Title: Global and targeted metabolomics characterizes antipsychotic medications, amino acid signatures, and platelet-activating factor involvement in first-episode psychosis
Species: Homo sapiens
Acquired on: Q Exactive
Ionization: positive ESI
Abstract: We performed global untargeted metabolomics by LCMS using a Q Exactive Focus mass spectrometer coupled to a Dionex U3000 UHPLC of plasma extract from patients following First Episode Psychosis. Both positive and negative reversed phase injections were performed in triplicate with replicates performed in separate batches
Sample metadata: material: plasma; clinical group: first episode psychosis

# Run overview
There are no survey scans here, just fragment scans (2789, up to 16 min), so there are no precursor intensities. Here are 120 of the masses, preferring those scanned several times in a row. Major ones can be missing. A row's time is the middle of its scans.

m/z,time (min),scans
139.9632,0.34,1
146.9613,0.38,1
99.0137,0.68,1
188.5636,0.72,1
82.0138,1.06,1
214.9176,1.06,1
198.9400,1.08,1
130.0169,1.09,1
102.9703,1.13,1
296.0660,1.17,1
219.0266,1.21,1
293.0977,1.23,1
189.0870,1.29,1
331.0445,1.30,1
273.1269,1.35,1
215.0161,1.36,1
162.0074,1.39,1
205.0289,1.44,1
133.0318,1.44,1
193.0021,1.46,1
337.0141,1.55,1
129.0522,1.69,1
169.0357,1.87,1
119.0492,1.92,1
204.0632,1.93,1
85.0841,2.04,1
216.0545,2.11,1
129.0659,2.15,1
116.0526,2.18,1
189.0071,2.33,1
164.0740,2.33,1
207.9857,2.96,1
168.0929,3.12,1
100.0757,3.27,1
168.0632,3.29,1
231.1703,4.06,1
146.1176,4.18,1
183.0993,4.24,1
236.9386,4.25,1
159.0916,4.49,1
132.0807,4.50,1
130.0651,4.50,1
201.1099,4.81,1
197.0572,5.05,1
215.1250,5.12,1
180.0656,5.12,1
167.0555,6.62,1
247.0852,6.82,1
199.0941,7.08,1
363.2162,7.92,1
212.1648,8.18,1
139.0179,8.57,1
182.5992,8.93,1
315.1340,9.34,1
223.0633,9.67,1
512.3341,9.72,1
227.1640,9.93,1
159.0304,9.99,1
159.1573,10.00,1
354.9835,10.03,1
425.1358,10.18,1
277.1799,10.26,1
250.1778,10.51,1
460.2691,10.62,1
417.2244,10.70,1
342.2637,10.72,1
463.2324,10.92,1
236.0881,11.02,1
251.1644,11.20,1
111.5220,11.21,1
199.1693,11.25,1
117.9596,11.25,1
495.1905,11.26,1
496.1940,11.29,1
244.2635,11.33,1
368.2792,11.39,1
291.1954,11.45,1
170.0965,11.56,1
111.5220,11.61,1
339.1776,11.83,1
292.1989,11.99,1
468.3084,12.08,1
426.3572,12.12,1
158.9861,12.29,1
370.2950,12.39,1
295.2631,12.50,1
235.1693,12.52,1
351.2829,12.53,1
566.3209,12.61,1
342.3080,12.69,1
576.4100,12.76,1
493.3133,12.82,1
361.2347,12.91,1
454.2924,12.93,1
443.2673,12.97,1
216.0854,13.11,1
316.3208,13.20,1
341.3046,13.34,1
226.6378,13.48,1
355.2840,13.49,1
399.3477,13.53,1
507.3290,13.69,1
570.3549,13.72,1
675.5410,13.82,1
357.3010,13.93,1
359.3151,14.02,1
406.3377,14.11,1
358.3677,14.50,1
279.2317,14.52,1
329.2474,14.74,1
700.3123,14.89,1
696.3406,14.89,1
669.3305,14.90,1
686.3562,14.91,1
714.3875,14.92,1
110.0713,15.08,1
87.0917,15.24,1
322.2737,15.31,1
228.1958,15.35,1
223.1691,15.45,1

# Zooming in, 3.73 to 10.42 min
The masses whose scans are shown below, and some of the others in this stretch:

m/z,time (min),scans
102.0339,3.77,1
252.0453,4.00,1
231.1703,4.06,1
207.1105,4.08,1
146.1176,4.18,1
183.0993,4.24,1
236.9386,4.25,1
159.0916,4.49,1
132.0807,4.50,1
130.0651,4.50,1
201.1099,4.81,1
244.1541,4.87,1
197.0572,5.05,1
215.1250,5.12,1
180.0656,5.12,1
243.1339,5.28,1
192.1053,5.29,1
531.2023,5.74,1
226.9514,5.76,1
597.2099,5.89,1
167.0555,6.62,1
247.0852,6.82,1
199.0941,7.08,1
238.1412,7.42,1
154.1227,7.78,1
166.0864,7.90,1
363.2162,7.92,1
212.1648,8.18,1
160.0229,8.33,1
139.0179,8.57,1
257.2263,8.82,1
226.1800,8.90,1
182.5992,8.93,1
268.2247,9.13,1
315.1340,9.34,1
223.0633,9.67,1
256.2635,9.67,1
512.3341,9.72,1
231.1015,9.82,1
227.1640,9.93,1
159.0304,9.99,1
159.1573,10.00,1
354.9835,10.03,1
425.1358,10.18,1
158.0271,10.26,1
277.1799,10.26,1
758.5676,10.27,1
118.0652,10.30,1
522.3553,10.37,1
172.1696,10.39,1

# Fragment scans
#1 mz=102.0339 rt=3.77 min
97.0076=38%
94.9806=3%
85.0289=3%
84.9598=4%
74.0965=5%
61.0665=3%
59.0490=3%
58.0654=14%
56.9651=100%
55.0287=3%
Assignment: Unassigned.

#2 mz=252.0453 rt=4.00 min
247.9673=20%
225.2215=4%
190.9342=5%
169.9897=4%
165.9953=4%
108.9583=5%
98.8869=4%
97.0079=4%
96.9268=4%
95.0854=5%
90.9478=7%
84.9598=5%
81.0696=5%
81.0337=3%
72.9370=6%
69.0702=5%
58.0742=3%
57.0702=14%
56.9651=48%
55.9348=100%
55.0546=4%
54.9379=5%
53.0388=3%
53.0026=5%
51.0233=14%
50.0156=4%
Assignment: Reads as inorganic or metal-containing ion. Confidence 0.80.

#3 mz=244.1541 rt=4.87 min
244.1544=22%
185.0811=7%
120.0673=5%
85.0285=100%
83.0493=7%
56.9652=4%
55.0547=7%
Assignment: Ion formula C12H22NO4+; adduct and structure open. Confidence 1.00. Class: Fatty Acyls.
Assigned peaks:
  244.1544 precursor
  185.0811 C9H13O4+ loss of C3H9N
  85.0285 C4H5O2+
  83.0493 C5H7O+
  55.0547 C4H7+

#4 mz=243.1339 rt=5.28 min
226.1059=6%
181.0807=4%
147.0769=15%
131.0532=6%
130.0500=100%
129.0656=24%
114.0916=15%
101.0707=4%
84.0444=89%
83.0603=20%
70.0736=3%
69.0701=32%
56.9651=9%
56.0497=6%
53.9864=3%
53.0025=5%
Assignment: Ion C11H19N2O4+, likely [M+H]+ of C11H18N2O4; structure open. Confidence 0.73.
Assigned peaks:
  147.0769 C5H11N2O3+ loss of C6H8O
  130.0500 C5H8NO3+
  129.0656 C5H9N2O2+
  114.0916 C6H12NO+
  101.0707 C4H9N2O+
  84.0444 C4H6NO+
  83.0603 C4H7N2+
  69.0701 C5H9+
  56.0497 C3H6N+
  53.0025 C3HO+

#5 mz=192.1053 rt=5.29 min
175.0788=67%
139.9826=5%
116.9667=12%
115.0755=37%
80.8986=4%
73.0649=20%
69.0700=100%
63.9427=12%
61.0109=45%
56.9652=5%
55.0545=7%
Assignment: Ion formula C8H18NO2S+; adduct and structure open. Confidence 1.00.
Assigned peaks:
  175.0788 C8H15O2S+ loss of NH3
  115.0755 C6H11O2+ loss of C2H7NS
  73.0649 C4H9O+
  69.0700 C5H9+
  61.0109 C2H5S+
  55.0545 C4H7+

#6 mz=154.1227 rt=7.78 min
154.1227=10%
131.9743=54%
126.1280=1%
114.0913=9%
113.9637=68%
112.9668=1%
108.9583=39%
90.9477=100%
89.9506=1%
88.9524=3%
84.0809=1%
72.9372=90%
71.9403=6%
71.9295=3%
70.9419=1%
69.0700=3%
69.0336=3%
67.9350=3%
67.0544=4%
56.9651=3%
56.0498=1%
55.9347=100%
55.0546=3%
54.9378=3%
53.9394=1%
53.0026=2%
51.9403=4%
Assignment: Ion formula C9H16NO+; adduct and structure open. This ion alone may not settle the call. Much of the strong signal is not assigned to this ion.

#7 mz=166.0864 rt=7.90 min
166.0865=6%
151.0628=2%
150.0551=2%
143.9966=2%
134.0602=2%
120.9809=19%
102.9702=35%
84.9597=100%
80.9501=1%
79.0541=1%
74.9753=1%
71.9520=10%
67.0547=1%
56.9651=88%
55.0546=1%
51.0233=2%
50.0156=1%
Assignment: Tentative composition C9H12NO2+. Much of the strong signal is not assigned to this ion.

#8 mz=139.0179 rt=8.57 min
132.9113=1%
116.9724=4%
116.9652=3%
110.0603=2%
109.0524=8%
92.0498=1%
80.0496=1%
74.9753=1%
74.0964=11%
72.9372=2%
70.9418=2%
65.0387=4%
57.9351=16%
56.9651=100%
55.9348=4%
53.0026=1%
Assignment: Reads as inorganic or metal-containing ion. A better scan would help confirm this. Confidence 0.78.

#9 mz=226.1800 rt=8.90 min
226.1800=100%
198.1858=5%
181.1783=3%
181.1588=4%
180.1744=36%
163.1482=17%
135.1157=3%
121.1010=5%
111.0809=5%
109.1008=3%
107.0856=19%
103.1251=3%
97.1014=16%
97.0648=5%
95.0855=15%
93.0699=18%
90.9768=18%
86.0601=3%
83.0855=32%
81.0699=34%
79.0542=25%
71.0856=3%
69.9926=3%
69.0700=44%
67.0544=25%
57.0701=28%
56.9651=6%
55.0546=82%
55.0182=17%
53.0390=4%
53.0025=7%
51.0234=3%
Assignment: Ion formula C13H24NO2+; adduct and structure open. Confidence 1.00.
Assigned peaks:
  226.1800 precursor
  198.1858 C12H24NO+ loss of CO
  181.1588 C12H21O+ loss of CH3NO
  180.1744 C12H22N+ loss of CH2O2
  163.1482 C12H19+ loss of CH5NO2
  121.1010 C9H13+
  111.0809 C7H11O+
  107.0856 C8H11+
  97.1014 C7H13+
  97.0648 C6H9O+
  95.0855 C7H11+
  93.0699 C7H9+
  83.0855 C6H11+
  81.0699 C6H9+
  79.0542 C6H7+
  69.0700 C5H9+
  67.0544 C5H7+
  57.0701 C4H9+
  55.0546 C4H7+
  55.0182 C3H3O+
  53.0390 C4H5+
  53.0025 C3HO+

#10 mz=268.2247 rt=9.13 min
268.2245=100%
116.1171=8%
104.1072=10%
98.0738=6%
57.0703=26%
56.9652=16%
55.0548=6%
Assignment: Ion formula C14H31NNaO2+; adduct and structure open. This ion alone may not settle the call. Confidence 0.98.
Assigned peaks:
  268.2245 precursor
  104.1072 C5H14NO+
  57.0703 C4H9+
  55.0548 C4H7+

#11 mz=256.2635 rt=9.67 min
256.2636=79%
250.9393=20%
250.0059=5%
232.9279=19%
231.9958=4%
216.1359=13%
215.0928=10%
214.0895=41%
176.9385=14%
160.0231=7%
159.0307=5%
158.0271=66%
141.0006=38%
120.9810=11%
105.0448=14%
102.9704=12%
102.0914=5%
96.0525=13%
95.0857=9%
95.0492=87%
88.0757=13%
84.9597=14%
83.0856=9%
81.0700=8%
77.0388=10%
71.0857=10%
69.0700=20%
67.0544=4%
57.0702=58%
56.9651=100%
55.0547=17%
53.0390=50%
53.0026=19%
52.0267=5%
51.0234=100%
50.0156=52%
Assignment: Ion formula C16H34NO+; adduct and structure open.

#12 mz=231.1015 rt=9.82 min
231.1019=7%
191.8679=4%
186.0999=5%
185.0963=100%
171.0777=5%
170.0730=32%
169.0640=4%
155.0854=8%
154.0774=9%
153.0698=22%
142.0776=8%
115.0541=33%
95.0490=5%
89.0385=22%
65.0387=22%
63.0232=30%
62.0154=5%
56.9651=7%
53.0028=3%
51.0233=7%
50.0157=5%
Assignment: Ion C14H15O3+, likely [M+H]+ of C14H14O3; structure open. Confidence 0.99.
Assigned peaks:
  231.1019 precursor
  185.0963 C13H13O+ loss of CH2O2
  170.0730 C12H10O+•
  169.0640 C12H9O+ loss of C2H6O2
  155.0854 C12H11+ loss of C2H4O3
  153.0698 C12H9+ loss of C2H6O3
  115.0541 C9H7+
  95.0490 C6H7O+
  89.0385 C7H5+
  65.0387 C5H5+
  63.0232 C5H3+
  51.0233 C4H3+

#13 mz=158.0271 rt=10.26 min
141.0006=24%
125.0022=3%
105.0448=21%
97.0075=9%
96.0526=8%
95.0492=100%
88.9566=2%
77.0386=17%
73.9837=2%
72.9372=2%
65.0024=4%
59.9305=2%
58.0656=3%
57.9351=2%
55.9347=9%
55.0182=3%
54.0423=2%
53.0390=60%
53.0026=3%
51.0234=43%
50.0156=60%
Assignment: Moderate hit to Benzenesulfonamide, NS(=O)(=O)c1ccccc1; C6H7NO2S as [M+H]+. The formula is firmer than the structure.
Assigned peaks:
  95.0492 C6H7O+ loss of HNOS
  77.0386 C6H5+ loss of H3NO2S
  65.0024 C4HO+ loss of C2H7NOS
  55.0182 C3H3O+
  53.0390 C4H5+
  51.0234 C4H3+
  50.0156 C4H2+•

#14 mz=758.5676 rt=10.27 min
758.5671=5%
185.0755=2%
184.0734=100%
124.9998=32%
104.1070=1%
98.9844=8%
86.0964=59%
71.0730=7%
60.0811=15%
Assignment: Level 3: PC 34:2 | C42H80NO8P | [M+H]+.
Assigned peaks:
  758.5671 precursor
  184.0734 C5H15NO4P+
  124.9998 C2H6O4P+
  98.9844 H4O4P+
  86.0964 C5H12N+
  60.0811 C3H10N+

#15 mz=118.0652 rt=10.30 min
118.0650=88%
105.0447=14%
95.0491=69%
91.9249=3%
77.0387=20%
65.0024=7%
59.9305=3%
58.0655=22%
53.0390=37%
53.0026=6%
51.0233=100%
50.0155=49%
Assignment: Ion formula C8H8N+; adduct and structure open. Confidence 0.99.
Assigned peaks:
  118.0650 precursor
  77.0387 C6H5+ loss of C2H3N
  53.0390 C4H5+ loss of C4H3N
  51.0233 C4H3+ loss of C4H5N
  50.0155 C4H2+•

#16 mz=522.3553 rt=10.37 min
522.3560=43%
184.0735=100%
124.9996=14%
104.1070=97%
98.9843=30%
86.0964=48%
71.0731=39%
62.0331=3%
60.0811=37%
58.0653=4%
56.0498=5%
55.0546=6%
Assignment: LPC 18:1, C26H52NO7P, [M+H]+; lysophosphatidylcholine by its class-specific fragments. The chain is known only by its carbons and double bonds.
Assigned peaks:
  522.3560 precursor
  184.0735 C5H15NO4P+
  124.9996 C2H6O4P+
  104.1070 C5H14NO+
  98.9843 H4O4P+
  86.0964 C5H12N+
  60.0811 C3H10N+
  58.0653 C3H8N+
  56.0498 C3H6N+
  55.0546 C4H7+

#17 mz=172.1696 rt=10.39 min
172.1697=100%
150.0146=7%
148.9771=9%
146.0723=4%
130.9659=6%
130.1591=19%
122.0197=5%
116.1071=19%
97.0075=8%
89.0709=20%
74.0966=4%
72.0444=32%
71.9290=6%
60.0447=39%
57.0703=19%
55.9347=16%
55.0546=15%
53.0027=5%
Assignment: Ion C10H22NO+, likely [M+H]+ of C10H21NO; structure open. Confidence 0.94.
Assigned peaks:
  172.1697 precursor
  130.1591 C8H20N+ loss of C2H2O
  116.1071 C6H14NO+ loss of C4H8
  74.0966 C4H12N+ loss of C6H10O
  72.0444 C3H6NO+
  60.0447 C2H6NO+
  57.0703 C4H9+
  55.0546 C4H7+
Ranked candidates for C10H21NO [M+H]+:
  N,N-Dibutylacetamide, CCCCN(CCCC)C(C)=O 0.50
  not listed 0.50

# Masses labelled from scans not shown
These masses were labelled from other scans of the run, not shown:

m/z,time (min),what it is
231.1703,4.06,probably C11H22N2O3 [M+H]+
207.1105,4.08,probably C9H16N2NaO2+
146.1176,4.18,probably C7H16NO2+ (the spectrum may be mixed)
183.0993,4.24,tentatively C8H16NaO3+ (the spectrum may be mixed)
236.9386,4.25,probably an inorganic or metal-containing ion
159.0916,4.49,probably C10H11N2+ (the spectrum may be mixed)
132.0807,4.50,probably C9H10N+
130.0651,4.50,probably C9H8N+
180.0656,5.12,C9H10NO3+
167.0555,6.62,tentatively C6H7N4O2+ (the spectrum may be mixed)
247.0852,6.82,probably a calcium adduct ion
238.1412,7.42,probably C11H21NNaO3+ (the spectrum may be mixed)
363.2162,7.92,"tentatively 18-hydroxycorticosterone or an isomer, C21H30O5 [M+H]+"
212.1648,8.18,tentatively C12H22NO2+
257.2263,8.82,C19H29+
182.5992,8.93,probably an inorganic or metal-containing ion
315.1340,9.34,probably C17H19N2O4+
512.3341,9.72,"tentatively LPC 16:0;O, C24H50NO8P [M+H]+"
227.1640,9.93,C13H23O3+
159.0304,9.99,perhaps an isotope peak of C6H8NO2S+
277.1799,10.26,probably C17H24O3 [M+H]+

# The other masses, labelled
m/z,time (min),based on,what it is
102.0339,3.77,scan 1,no label
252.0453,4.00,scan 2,probably an inorganic or metal-containing ion
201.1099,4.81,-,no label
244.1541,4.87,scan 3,C12H22NO4+
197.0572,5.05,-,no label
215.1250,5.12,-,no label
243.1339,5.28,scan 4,probably C11H18N2O4 [M+H]+
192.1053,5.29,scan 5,C8H18NO2S+
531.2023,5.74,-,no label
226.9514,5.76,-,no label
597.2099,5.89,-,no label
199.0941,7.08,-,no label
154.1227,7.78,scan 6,probably C9H16NO+ (the spectrum may be mixed)
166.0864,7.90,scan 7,tentatively C9H12NO2+ (the spectrum may be mixed)
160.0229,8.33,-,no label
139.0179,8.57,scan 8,probably an inorganic or metal-containing ion
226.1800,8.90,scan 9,C13H24NO2+
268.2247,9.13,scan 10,probably C14H31NNaO2+
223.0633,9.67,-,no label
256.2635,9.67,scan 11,probably C16H34NO+
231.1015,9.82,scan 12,probably C14H14O3 [M+H]+
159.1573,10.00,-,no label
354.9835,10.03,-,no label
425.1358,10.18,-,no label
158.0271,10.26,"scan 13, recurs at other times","tentatively Benzenesulfonamide or an isomer, C6H7NO2S [M+H]+ (perhaps background, or a peak's tail)"
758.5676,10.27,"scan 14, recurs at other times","PC 34:2, C42H80NO8P [M+H]+ (perhaps background, or a peak's tail)"
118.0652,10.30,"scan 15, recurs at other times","C8H8N+ (perhaps background, or a peak's tail)"
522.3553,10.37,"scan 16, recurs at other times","LPC 18:1, C26H52NO7P [M+H]+ (perhaps background, or a peak's tail)"
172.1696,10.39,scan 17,probably C10H21NO [M+H]+